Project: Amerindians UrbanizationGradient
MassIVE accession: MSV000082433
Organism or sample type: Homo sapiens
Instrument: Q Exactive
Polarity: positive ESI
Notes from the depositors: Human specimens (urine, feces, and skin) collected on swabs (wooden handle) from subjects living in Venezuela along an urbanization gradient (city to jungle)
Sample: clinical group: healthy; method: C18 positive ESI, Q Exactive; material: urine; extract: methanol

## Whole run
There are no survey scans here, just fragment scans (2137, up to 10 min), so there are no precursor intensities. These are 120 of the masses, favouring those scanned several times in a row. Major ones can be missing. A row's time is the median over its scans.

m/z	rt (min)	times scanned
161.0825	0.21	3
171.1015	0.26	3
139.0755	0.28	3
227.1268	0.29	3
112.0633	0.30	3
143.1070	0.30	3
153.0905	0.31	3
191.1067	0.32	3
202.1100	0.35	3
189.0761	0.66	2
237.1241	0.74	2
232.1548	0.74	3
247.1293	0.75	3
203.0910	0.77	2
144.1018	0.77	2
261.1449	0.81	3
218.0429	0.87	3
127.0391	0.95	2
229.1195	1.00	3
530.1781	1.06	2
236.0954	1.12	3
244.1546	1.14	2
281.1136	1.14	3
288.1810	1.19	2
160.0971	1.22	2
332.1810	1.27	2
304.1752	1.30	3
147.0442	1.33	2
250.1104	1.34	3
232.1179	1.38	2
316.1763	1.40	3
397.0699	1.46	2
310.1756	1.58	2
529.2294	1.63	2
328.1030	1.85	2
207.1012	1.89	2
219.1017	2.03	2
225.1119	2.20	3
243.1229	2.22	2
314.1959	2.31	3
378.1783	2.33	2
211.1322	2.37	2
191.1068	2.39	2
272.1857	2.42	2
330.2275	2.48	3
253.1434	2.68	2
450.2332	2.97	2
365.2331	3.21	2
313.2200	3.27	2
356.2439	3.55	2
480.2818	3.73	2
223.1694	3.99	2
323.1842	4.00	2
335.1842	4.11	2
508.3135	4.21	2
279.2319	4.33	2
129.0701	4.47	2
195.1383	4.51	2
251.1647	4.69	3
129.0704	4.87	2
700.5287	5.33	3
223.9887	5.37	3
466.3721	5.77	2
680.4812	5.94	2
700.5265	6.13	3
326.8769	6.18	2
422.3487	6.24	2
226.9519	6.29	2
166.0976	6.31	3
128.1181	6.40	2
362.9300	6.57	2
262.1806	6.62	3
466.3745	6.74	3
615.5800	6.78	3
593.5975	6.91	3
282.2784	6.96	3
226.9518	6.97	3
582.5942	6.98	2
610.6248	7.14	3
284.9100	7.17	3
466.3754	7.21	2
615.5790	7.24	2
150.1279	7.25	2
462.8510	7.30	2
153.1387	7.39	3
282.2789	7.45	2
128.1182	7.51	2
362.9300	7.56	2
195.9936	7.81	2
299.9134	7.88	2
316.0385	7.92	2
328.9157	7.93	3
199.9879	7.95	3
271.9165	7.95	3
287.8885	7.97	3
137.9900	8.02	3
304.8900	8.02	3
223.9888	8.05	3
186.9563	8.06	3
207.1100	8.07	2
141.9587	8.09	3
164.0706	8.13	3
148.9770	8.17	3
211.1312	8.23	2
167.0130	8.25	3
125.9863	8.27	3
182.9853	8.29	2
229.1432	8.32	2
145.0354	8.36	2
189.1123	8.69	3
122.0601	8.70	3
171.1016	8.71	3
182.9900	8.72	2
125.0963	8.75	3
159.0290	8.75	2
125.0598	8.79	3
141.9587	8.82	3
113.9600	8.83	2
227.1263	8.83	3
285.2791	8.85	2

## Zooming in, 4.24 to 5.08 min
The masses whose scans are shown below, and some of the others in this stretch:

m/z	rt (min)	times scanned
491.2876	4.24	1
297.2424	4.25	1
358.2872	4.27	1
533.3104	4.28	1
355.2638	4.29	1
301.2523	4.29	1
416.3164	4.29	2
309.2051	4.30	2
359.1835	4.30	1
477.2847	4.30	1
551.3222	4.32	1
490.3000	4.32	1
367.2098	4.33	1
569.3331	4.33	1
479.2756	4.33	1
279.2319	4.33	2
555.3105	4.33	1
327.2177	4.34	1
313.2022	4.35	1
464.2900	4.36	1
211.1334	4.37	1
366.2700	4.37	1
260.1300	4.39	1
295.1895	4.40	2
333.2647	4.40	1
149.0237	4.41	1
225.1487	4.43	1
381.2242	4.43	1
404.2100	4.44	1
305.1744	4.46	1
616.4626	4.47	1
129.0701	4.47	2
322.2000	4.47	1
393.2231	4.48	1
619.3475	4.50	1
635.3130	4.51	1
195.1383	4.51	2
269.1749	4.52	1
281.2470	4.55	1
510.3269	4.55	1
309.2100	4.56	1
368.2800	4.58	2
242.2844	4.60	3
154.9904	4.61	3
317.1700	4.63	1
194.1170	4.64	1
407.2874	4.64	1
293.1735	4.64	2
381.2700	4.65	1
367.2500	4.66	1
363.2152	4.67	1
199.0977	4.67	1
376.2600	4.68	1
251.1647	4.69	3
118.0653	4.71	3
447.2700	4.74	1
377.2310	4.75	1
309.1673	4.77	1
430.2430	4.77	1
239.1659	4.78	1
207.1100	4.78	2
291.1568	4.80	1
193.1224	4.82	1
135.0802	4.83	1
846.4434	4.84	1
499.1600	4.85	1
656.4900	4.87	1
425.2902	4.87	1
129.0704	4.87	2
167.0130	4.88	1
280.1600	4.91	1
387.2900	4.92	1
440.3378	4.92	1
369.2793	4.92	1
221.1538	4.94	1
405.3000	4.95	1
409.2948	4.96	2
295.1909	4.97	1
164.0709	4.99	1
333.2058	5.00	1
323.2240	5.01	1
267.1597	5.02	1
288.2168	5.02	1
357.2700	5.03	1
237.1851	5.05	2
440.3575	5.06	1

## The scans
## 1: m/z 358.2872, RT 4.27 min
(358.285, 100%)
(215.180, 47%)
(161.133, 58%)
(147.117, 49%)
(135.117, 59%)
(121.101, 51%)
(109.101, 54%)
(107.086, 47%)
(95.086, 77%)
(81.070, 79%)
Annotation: Fragments with one fitting formula: 161.133 C12H17+, 147.117 C11H15+, 135.117 C10H15+, 121.101 C9H13+, 109.101 C8H13+, 107.086 C8H11+, 95.086 C7H11+, 81.070 C6H9+. No formula scored well. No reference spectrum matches.

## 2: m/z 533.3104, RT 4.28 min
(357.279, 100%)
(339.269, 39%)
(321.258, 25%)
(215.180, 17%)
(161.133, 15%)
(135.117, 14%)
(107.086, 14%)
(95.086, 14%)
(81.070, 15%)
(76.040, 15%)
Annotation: Ion formula C30H45O8+; adduct and structure open. Class: Steroids and steroid derivatives. This scan alone may not settle the call.
Peak formulas, by exact mass:
- 81.070: C6H9+
- 95.086: C7H11+
- 107.086: C8H11+
- 135.117: C10H15+
- 161.133: C12H17+
- 215.180: C16H23+
- 321.258: C24H33+
- 339.269: C24H35O+
- 357.279: C24H37O2+

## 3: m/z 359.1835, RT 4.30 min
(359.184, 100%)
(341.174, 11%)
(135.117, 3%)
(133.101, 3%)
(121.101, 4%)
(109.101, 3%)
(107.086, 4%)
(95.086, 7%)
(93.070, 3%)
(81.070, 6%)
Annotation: Best ion formula, uncertain: C19H28NaO5+.
Peak formulas, by exact mass:
- 81.070: C6H9+
- 93.070: C7H9+
- 95.086: C7H11+
- 107.086: C8H11+
- 109.101: C8H13+
- 121.101: C9H13+
- 133.101: C10H13+
- 135.117: C10H15+
- 341.174: C19H26NaO4+ (H2O lost)
- 359.184: precursor

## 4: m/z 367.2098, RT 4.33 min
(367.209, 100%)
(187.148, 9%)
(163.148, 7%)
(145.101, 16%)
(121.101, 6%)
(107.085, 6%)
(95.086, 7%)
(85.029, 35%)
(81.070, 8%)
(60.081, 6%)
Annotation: Fragments with one fitting formula: 163.148 C12H19+, 145.101 C11H13+, 121.101 C9H13+, 107.085 C8H11+, 95.086 C7H11+, 85.029 C4H5O2+, 81.070 C6H9+, 60.081 C3H10N+. Often a marker: 85.029 (the acylcarnitine marker); isomers are possible. No formula scored well. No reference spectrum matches.

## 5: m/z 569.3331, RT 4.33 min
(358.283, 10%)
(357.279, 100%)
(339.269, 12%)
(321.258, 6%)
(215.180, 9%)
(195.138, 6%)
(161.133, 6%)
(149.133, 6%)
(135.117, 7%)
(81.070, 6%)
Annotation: [M+H]+ of C30H48O10; probably CC(CCC(=O)O)C1CCC2C3C(O)CC4CC(OC5OC(C(=O)O)C(O)C(O)C5O)CCC4(C)C3CCC12C or a near isomer. Class: Steroids and steroid derivatives.
Peak formulas, by exact mass:
- 81.070: C6H9+
- 135.117: C10H15+
- 149.133: C11H17+
- 161.133: C12H17+
- 195.138: C12H19O2+
- 215.180: C16H23+
- 339.269: C24H35O+
- 357.279: C24H37O2+

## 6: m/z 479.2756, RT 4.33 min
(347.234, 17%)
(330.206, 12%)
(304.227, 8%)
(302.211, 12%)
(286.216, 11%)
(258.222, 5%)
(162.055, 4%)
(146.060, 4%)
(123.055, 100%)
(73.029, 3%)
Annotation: Best ion formula, uncertain: C25H39N2O7+.
Peak formulas, by exact mass:
- 123.055: C6H7N2O+
- 162.055: C9H8NO2+
- 258.222: C18H28N+
- 286.216: C19H28NO+
- 302.211: C19H28NO2+
- 304.227: C19H30NO2+
- 330.206: C20H28NO3+
- 347.234: C20H31N2O3+

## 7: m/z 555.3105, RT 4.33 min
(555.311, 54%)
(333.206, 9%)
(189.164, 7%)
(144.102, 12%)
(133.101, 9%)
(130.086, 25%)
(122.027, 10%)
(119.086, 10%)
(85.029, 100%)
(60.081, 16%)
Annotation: Fragments with one fitting formula: 133.101 C10H13+, 119.086 C9H11+, 85.029 C4H5O2+, 60.081 C3H10N+. Often a marker: 85.029 (the acylcarnitine marker); isomers are possible. Tentative formulas, best first: C28H47N2O7S+, score 0.16. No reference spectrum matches.

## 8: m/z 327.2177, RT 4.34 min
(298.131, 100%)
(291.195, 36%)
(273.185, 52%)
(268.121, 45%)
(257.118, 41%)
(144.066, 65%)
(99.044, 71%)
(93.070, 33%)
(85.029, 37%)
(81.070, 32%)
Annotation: C18H31O5+; most likely C18H30O5 as [M+H]+. No structure assigned. This scan alone may not settle the call.
Peak formulas, by exact mass:
- 81.070: C6H9+
- 85.029: C4H5O2+
- 93.070: C7H9+
- 99.044: C5H7O2+
- 273.185: C18H25O2+ (3 H2O lost)
- 291.195: C18H27O3+ (2 H2O lost)

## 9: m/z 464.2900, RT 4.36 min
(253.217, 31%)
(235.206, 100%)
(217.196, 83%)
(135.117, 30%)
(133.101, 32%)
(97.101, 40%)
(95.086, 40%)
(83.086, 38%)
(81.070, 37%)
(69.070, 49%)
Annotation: Fragments with one fitting formula: 135.117 C10H15+, 133.101 C10H13+, 97.101 C7H13+, 95.086 C7H11+, 83.086 C6H11+, 81.070 C6H9+, 69.070 C5H9+. Tentative formulas, best first: C28H38N3O3+, score 0.08. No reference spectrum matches.

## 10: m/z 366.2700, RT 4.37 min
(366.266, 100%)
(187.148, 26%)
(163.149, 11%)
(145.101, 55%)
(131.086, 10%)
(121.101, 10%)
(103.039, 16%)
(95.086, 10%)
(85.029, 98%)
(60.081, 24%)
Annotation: Fragments with one fitting formula: 163.149 C12H19+, 145.101 C11H13+, 131.086 C10H11+, 121.101 C9H13+, 103.039 C4H7O3+, 95.086 C7H11+, 85.029 C4H5O2+, 60.081 C3H10N+. Often a marker: 85.029 (the acylcarnitine marker); isomers are possible. No formula scored well. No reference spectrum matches.

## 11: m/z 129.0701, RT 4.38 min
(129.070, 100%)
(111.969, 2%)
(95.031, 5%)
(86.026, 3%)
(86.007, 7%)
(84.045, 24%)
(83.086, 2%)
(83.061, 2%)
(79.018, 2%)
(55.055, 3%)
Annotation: Best ion formula, uncertain: C10H9+.

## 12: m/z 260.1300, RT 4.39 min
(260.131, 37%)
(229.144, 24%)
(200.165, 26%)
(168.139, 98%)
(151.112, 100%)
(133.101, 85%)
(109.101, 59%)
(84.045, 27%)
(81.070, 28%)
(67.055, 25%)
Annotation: Fragments with one fitting formula: 133.101 C10H13+, 109.101 C8H13+, 84.045 C4H6NO+, 81.070 C6H9+, 67.055 C5H7+. Often a marker: 84.045 (glutamate or glutamine fragment); isomers are possible. No formula scored well. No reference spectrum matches.

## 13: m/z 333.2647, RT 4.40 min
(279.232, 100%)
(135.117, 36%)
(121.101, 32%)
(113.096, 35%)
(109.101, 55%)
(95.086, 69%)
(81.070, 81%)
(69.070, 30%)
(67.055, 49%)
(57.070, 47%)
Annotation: C18H37O5+; most likely C18H36O5 as [M+H]+. No structure assigned. Class: Fatty Acyls.
Candidates for C18H36O5 [M+H]+, with the chance of each:
- 9,11,12-trihydroxyoctadecanoic acid, CCCCCCC(O)C(O)CC(O)CCCCCCCC(=O)O 9%
- 10,11,12-trihydroxyoctadecanoic acid, CCCCCCC(O)C(O)C(O)CCCCCCCCC(=O)O 6%
- 9,10,12-trihydroxyoctadecanoic acid, CCCCCCC(O)CC(O)C(O)CCCCCCCC(=O)O 5%
- not listed 80%
Peak formulas, by exact mass:
- 57.070: C4H9+
- 67.055: C5H7+
- 69.070: C5H9+
- 81.070: C6H9+
- 95.086: C7H11+
- 109.101: C8H13+
- 113.096: C7H13O+
- 121.101: C9H13+
- 135.117: C10H15+
- 279.232: C18H31O2+ (3 H2O lost)

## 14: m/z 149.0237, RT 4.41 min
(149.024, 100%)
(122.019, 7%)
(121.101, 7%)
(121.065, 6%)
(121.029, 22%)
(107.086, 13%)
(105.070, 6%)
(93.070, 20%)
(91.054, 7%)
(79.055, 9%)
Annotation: Ion formula C8H5O3+; adduct and structure open. This scan alone may not settle the call.

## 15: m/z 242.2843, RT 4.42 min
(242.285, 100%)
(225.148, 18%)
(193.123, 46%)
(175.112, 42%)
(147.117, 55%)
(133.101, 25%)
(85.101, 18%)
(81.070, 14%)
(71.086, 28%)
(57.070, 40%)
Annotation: Ion formula C16H36N+; adduct and structure open.

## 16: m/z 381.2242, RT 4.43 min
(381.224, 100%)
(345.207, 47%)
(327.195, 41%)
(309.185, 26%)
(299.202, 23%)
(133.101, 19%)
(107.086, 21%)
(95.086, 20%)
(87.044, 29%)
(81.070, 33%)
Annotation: Best ion formula, uncertain: C19H34NaO6+. This ion alone may not settle the call.
Peak formulas, by exact mass:
- 81.070: C6H9+
- 87.044: C4H7O2+
- 95.086: C7H11+
- 107.086: C8H11+
- 133.101: C10H13+
- 381.224: precursor

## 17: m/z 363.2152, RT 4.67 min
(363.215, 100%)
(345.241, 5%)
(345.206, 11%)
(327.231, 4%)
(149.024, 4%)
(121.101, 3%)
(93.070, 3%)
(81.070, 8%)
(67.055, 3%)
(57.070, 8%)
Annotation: Best ion formula, uncertain: C21H31O5+. This scan alone may not settle the call.
Peak formulas, by exact mass:
- 57.070: C4H9+
- 67.055: C5H7+
- 81.070: C6H9+
- 93.070: C7H9+
- 121.101: C9H13+
- 149.024: C8H5O3+
- 345.206: C21H29O4+ (H2O lost)
- 363.215: precursor

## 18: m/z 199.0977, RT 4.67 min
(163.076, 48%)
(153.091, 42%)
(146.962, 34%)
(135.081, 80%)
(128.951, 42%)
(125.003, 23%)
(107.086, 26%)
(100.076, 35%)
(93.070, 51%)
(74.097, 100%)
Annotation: C10H15O4+; most likely C10H14O4 as [M+H]+. No structure assigned.
Peak formulas, by exact mass:
- 93.070: C7H9+
- 107.086: C8H11+ (C2H4O4 lost)
- 135.081: C9H11O+ (CH2O2 + H2O lost)
- 153.091: C9H13O2+ (CH2O2 lost)
- 163.076: C10H11O2+ (2 H2O lost)

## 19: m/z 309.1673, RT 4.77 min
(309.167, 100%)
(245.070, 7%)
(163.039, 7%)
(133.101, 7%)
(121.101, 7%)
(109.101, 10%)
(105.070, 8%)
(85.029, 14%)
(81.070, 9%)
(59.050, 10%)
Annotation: Best ion formula, uncertain: C15H26NaO5+.
Peak formulas, by exact mass:
- 59.050: C3H7O+
- 81.070: C6H9+
- 85.029: C4H5O2+
- 105.070: C8H9+
- 109.101: C8H13+
- 121.101: C9H13+
- 133.101: C10H13+
- 309.167: precursor

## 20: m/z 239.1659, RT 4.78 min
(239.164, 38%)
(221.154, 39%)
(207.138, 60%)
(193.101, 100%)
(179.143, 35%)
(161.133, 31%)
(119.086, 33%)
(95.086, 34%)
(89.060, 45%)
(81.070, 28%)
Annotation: Ion formula C14H23O3+; adduct and structure open.
Peak formulas, by exact mass:
- 81.070: C6H9+
- 95.086: C7H11+
- 119.086: C9H11+
- 161.133: C12H17+ (C2H6O3 lost)
- 179.143: C12H19O+ (C2H4O2 lost)
- 207.138: C13H19O2+ (CH4O lost)
- 221.154: C14H21O2+ (H2O lost)
- 239.164: precursor

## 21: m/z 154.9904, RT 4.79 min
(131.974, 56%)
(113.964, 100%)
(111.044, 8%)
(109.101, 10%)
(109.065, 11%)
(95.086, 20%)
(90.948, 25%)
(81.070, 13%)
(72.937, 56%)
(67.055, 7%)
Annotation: Reads as inorganic or metal-containing ion.

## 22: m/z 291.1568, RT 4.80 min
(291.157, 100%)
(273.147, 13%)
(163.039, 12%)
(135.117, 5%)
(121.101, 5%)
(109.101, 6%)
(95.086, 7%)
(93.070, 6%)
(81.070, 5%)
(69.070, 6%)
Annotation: Best ion formula, uncertain: C15H24NaO4+.
Peak formulas, by exact mass:
- 69.070: C5H9+
- 81.070: C6H9+
- 93.070: C7H9+
- 95.086: C7H11+
- 109.101: C8H13+
- 121.101: C9H13+
- 135.117: C10H15+
- 273.147: C15H22NaO3+ (H2O lost)
- 291.157: precursor

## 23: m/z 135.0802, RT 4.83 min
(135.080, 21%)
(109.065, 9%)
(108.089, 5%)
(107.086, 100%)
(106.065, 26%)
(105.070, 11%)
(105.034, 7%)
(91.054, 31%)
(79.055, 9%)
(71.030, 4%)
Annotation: C9H11O+; most likely C9H10O as [M+H]+. No structure assigned. Class: Benzene and substituted derivatives.
Candidates for C9H10O [M+H]+, with the chance of each:
- 3,4-Dimethylbenzaldehyde, Cc1ccc(C=O)cc1C 15%
- 2,4-Dimethylbenzaldehyde, Cc1ccc(C=O)c(C)c1 7%
- 3,5-Dimethylbenzaldehyde, Cc1cc(C)cc(C=O)c1 4%
- not listed 74%
Peak formulas, by exact mass:
- 79.055: C6H7+ (C3H4O lost)
- 91.054: C7H7+ (C2H4O lost)
- 105.034: C7H5O+ (C2H6 lost)
- 105.070: C8H9+ (CH2O lost)
- 107.086: C8H11+ (CO lost)
- 109.065: C7H9O+ (C2H2 lost)
- 135.080: precursor

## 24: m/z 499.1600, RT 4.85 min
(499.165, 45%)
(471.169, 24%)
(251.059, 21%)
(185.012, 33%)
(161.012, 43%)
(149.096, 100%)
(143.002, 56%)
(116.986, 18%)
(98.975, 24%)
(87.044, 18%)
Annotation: Fragments with one fitting formula: 149.096 C10H13O+, 87.044 C4H7O2+. No formula scored well. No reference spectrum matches.

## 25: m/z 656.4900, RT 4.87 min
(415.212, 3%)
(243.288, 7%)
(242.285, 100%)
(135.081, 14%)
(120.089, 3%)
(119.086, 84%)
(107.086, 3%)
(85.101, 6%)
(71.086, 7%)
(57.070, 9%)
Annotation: Tentative formulas, best first: C40H66NO6+, score 0.73. Assuming C40H66NO6+: assigned product ions: 242.285 C16H36N+, 135.081 C9H11O+, 119.086 C9H11+, 85.101 C6H13+, 71.086 C5H11+, 57.070 C4H9+. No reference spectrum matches.

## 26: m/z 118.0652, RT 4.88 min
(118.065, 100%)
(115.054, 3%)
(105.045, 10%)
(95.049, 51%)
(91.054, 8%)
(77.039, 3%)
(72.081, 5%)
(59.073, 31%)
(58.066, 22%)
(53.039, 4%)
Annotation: Ion formula C8H8N+; adduct and structure open.

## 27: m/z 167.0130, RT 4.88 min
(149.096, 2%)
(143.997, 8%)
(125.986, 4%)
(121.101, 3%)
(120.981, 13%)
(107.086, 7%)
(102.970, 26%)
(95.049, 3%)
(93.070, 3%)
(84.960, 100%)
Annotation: Reads as inorganic or metal-containing ion.

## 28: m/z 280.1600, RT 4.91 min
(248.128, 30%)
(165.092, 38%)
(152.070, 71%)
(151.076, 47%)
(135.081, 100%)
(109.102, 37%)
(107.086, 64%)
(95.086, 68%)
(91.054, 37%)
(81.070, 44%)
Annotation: No formula scored well. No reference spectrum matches.

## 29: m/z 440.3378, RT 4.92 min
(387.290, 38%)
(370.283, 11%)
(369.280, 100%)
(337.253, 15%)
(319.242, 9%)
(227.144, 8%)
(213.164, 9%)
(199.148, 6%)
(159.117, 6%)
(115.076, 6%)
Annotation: Level 3: C25H42O5 | [M+NH4]+ | Cholic Acid, Methyl Ester or isomer | C12(C)CCC(O)CC1CC(O)C1C2CC(O)C2(C)C(C(C)CCC(=O)OC)CCC12.
Peak formulas, by exact mass:
- 115.076: C6H11O2+
- 159.117: C12H15+
- 199.148: C15H19+
- 213.164: C16H21+
- 337.253: C24H33O+
- 369.280: C25H37O2+
- 387.290: C25H39O3+ (2 H2O + NH3 lost)

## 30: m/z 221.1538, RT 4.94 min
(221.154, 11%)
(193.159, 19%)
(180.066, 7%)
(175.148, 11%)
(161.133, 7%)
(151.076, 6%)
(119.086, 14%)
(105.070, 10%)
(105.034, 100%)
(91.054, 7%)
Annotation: C14H21O2+; most likely C14H20O2 as [M+H]+. No structure assigned.
Peak formulas, by exact mass:
- 91.054: C7H7+
- 105.034: C7H5O+
- 105.070: C8H9+
- 119.086: C9H11+
- 151.076: C9H11O2+ (C5H10 lost)
- 161.133: C12H17+ (C2H4O2 lost)
- 175.148: C13H19+ (CH2O2 lost)
- 193.159: C13H21O+ (CO lost)
- 221.154: precursor

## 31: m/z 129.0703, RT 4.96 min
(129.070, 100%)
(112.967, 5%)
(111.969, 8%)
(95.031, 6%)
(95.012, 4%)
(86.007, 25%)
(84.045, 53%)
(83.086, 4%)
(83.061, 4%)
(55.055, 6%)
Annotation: Best ion formula, uncertain: C10H9+.

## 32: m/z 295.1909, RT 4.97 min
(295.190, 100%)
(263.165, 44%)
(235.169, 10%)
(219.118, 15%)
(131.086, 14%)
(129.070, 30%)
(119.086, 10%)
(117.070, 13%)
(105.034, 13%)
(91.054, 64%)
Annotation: C17H27O4+; most likely C17H26O4 as [M+H]+. No structure assigned.
Peak formulas, by exact mass:
- 91.054: C7H7+
- 105.034: C7H5O+
- 117.070: C9H9+
- 119.086: C9H11+
- 129.070: C10H9+
- 131.086: C10H11+
- 235.169: C15H23O2+ (C2H4O2 lost)
- 263.165: C16H23O3+ (CH4O lost)
- 295.190: precursor

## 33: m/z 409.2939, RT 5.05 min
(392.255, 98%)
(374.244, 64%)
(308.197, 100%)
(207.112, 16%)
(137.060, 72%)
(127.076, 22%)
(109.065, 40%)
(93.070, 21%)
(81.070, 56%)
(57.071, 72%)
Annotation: Best ion formula, uncertain: C24H41O5+. This scan alone may not settle the call.
Peak formulas, by exact mass:
- 57.071: C4H9+
- 81.070: C6H9+
- 93.070: C7H9+
- 109.065: C7H9O+
- 127.076: C7H11O2+
- 137.060: C8H9O2+

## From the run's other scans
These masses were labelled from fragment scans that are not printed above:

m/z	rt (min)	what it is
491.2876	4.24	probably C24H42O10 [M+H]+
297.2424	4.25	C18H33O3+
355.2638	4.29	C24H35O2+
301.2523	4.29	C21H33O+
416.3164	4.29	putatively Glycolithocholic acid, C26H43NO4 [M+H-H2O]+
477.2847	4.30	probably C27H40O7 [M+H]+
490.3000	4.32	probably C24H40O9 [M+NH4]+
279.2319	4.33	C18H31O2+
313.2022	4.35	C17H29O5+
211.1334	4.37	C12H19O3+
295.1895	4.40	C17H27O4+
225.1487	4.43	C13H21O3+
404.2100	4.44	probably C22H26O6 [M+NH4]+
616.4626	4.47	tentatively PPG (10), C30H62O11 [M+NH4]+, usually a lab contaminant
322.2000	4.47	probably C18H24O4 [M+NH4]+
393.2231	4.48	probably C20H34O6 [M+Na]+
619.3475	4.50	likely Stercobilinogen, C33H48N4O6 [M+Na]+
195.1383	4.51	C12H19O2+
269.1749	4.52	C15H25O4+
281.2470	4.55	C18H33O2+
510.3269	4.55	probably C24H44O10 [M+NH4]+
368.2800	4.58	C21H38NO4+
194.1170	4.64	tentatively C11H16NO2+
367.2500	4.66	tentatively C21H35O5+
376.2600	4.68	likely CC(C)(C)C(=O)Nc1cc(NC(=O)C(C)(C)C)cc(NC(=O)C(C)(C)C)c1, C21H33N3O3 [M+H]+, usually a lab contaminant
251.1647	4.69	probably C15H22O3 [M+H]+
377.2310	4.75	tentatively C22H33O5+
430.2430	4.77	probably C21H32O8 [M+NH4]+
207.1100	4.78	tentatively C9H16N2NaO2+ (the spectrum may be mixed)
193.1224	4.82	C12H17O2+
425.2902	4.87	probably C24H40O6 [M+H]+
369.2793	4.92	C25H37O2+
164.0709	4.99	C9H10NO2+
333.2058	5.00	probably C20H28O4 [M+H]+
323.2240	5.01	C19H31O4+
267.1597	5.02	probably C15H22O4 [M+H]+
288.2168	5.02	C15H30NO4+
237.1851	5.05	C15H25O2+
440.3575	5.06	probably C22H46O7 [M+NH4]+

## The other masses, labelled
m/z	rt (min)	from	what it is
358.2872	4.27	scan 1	not assigned
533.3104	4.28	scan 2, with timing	probably [M+H-2H2O]+ of the molecule that gives 569.3331 (C30H48O10)
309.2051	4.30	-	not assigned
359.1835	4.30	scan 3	tentatively C19H28NaO5+
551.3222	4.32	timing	probably [M+H-H2O]+ of the molecule that gives 569.3331 (C30H48O10)
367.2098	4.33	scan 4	not assigned
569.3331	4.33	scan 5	likely CC(CCC(=O)O)C1CCC2C3C(O)CC4CC(OC5OC(C(=O)O)C(O)C(O)C5O)CCC4(C)C3CCC12C or an isomer, C30H48O10 [M+H]+
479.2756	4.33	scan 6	tentatively C25H39N2O7+
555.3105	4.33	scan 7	not assigned
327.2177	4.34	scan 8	probably C18H30O5 [M+H]+
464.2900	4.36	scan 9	not assigned
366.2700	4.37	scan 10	not assigned
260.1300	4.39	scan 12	not assigned
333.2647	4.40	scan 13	probably C18H36O5 [M+H]+
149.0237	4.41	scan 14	probably C8H5O3+
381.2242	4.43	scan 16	tentatively C19H34NaO6+
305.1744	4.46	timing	probably [M+H]+ of the molecule that gives 322.2000 (C18H24O4)
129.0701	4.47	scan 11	tentatively C10H9+
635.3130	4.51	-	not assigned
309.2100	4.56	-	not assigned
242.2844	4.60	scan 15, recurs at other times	probably C16H36N+ (perhaps background, or a peak's tail)
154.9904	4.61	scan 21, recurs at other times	probably an inorganic or metal-containing ion (perhaps background, or a peak's tail)
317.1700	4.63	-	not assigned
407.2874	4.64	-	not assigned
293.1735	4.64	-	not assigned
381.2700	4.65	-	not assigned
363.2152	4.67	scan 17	tentatively C21H31O5+
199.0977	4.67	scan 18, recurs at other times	probably C10H14O4 [M+H]+ (perhaps background, or a peak's tail)
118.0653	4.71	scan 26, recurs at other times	probably C8H8N+ (perhaps background, or a peak's tail)
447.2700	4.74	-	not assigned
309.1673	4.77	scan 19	tentatively C15H26NaO5+
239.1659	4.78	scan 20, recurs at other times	C14H23O3+ (perhaps background, or a peak's tail)
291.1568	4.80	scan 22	tentatively C15H24NaO4+
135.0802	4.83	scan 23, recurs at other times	probably C9H10O [M+H]+ (perhaps background, or a peak's tail)
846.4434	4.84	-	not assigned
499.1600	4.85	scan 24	not assigned
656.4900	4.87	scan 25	not assigned
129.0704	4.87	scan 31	tentatively C10H9+
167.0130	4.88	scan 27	probably an inorganic or metal-containing ion
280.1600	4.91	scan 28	not assigned
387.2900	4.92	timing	probably [M+H-2H2O]+ of the molecule that gives 440.3378 (tentatively Cholic Acid, Methyl Ester or an isomer)
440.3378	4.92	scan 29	tentatively Cholic Acid, Methyl Ester or an isomer, C25H42O5 [M+NH4]+
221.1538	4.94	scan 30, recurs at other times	probably C14H20O2 [M+H]+ (perhaps background, or a peak's tail)
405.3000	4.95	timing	probably [M+H-H2O]+ of the molecule that gives 440.3378 (tentatively Cholic Acid, Methyl Ester or an isomer)
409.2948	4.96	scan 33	tentatively C24H41O5+
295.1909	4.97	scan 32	probably C17H26O4 [M+H]+
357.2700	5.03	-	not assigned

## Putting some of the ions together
- At 4.33 min, 3 masses probably come from one molecule, likely CC(CCC(=O)O)C1CCC2C3C(O)CC4CC(OC5OC(C(=O)O)C(O)C(O)C5O)CCC4(C)C3CCC12C or an isomer (C30H48O10): 569.3331 [M+H]+, 551.3222 [M+H-H2O]+ and 533.3104 [M+H-2H2O]+.
- At 4.47 min, 2 masses probably come from one molecule, C18H24O4: 322.2000 [M+NH4]+ and 305.1744 [M+H]+.
- At 4.92 min, 3 masses probably come from one molecule, tentatively Cholic Acid, Methyl Ester or an isomer (C25H42O5): 440.3378 [M+NH4]+, 405.3000 [M+H-H2O]+ and 387.2900 [M+H-2H2O]+.